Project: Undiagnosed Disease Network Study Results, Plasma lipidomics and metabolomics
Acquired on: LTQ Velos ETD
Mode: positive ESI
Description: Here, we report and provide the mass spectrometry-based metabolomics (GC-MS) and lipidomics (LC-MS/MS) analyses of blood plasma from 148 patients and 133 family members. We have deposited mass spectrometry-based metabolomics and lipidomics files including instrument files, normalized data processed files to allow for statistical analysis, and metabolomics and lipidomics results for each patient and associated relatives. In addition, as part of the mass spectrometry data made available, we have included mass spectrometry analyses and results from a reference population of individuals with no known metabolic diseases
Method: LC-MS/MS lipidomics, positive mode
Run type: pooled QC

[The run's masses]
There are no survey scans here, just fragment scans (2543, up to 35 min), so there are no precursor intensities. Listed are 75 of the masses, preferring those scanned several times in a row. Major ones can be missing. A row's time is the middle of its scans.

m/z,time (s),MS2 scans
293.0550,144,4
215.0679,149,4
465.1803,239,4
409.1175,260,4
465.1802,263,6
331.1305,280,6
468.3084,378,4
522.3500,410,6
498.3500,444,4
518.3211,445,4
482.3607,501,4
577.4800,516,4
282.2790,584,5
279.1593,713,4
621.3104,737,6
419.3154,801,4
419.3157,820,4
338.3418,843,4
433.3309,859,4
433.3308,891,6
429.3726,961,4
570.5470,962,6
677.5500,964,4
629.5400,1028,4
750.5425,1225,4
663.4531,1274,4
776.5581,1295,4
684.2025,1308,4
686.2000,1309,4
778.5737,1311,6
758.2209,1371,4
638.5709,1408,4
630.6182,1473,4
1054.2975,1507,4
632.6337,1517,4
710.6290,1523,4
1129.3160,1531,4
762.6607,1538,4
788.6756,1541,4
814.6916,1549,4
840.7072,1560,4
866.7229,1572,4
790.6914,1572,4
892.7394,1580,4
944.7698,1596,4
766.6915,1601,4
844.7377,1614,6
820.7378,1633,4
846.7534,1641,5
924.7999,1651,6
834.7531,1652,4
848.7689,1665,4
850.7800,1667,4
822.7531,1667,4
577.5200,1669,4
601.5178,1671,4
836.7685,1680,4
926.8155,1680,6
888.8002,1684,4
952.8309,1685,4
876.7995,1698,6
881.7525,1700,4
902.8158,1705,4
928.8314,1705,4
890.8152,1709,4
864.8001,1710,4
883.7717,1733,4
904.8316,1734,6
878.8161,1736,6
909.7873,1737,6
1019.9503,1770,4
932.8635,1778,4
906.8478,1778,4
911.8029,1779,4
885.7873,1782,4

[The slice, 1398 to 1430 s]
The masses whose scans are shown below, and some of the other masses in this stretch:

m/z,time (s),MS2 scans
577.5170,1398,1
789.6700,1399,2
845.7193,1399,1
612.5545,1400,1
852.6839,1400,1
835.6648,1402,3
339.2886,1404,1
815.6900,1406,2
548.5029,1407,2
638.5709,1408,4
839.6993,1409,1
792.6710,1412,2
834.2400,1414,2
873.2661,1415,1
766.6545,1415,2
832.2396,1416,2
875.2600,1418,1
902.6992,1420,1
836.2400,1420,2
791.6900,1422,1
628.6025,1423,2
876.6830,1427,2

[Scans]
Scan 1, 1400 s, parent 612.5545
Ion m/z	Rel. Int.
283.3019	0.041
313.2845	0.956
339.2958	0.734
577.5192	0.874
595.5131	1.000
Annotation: The ion is C37H74NO5+. This scan alone may not settle the call.

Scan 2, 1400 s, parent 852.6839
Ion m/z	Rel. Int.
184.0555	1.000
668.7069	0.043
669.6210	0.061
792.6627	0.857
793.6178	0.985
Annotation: Ion formula probably C50H95NO7P+. This scan alone may not settle the call.

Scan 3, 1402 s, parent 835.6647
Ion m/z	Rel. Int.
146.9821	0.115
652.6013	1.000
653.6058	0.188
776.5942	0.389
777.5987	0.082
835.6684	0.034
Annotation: Ion C47H93N2NaO6P+, likely [M+Na]+ of C47H93N2O6P; structure open. Estimated probability 0.96.
Annotated peaks: 835.6684: C47H93N2NaO6P+ precursor; 776.5942: C44H84NNaO6P+ (loss of C3H9N); 146.9821: C2H5NaO4P+

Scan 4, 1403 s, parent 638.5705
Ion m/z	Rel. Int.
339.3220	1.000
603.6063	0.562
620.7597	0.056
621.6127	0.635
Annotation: Ion formula probably C39H76NO5+. This scan alone may not settle the call. Some main peaks are unassigned, so the spectrum may be mixed.

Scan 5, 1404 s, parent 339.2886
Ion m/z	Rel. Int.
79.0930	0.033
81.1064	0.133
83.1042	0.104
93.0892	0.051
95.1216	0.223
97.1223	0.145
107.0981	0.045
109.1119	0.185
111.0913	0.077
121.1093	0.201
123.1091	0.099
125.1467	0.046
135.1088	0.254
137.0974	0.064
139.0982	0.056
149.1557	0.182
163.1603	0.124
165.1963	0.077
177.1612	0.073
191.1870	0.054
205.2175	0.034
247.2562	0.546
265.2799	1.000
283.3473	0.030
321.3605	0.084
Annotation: The ion is C21H39O3+. This scan alone may not settle the call.

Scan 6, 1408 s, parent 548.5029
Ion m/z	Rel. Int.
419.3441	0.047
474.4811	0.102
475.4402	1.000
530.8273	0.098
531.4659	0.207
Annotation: The ion is C35H66NO3+. Estimated probability 0.97. Likely class: Fatty Acyls. This scan alone may not settle the call.
Annotated peaks: 475.4402: C31H57NO2+•

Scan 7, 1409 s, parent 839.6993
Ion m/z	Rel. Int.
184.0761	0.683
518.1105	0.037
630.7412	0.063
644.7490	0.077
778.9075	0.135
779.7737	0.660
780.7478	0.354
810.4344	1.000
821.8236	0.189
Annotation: Ion formula probably C49H96N2O6P+. This scan alone may not settle the call. Some main peaks are unassigned, so the spectrum may be mixed.

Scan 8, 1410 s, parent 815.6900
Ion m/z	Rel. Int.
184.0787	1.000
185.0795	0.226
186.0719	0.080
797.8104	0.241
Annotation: Ion formula probably C47H94N2O6P+. The selected precursor is its M+2 isotope peak.

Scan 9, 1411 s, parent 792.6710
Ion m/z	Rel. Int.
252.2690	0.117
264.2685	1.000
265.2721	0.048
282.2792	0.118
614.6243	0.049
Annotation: Probably HexCer 42:2;O2, C48H91NO8, as [M+H-H2O]+. Estimated probability 0.82.
Annotated peaks: 614.6243: C42H80NO+; 282.2792: C18H36NO+; 264.2685: C18H34N+; 252.2690: C17H34N+

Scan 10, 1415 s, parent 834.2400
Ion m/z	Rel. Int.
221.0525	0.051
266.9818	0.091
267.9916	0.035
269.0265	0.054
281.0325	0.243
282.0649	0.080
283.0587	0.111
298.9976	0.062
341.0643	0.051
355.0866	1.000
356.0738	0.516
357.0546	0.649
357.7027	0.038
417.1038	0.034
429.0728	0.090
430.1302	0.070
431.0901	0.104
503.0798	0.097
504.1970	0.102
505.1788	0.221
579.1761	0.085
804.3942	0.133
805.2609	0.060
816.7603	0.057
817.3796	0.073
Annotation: Reads as siloxane background ion. This scan alone may not settle the call. Estimated probability 0.93.

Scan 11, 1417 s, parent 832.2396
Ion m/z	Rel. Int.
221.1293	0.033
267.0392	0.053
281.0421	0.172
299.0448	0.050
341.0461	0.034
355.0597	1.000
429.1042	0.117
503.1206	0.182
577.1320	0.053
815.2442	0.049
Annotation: Reads as siloxane background ion. This scan alone may not settle the call. Estimated probability 0.93.

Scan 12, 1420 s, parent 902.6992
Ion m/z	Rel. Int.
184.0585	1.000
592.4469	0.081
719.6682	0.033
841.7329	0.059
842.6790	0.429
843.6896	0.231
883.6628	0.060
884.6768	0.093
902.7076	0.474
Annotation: Ion formula probably C54H97NO7P+. This scan alone may not settle the call.

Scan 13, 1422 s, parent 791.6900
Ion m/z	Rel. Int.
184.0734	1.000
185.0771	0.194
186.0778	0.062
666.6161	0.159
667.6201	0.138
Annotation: A weak lead: PE-Cer 43:0;O2, C45H93N2O6P, [M+H]+. The selected precursor is its M+2 isotope peak. Estimated probability 0.59.

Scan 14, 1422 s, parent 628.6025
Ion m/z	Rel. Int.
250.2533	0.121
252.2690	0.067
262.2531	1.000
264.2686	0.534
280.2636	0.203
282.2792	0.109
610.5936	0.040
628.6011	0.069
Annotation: Lipid: Cer 42:3;O2 (C42H79NO3, [M+H-H2O]+). Only the total of carbons and double bonds is known.
Annotated peaks: 628.6011: C42H78NO2+ precursor; 282.2792: C18H36NO+; 280.2636: C18H34NO+; 264.2686: C18H34N+; 262.2531: C18H32N+; 252.2690: C17H34N+; 250.2533: C17H32N+

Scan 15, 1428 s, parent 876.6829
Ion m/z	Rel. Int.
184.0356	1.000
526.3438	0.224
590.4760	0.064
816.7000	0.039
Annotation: Ion formula probably C52H95NO7P+. This scan alone may not settle the call.

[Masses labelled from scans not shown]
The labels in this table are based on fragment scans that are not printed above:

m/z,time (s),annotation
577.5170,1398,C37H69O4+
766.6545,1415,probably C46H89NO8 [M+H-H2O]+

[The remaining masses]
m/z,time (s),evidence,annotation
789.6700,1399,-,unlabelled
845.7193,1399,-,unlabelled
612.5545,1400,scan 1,probably C37H74NO5+
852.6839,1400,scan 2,tentatively C50H95NO7P+
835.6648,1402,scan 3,probably C47H93N2O6P [M+Na]+
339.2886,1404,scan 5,probably C21H39O3+
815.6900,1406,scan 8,perhaps an isotope peak of C47H94N2O6P+
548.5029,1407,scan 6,probably C35H66NO3+
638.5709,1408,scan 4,tentatively C39H76NO5+ (the spectrum may be mixed)
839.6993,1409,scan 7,tentatively C49H96N2O6P+ (the spectrum may be mixed)
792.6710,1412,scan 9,"likely HexCer 42:2;O2, C48H91NO8 [M+H-H2O]+"
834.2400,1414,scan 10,probably a siloxane background ion
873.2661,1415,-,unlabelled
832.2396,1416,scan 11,probably a siloxane background ion
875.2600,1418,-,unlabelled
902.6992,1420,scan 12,tentatively C54H97NO7P+
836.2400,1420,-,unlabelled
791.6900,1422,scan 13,perhaps an isotope peak of C45H94N2O6P+
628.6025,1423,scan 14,"Cer 42:3;O2, C42H79NO3 [M+H-H2O]+"
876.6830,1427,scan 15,tentatively C52H95NO7P+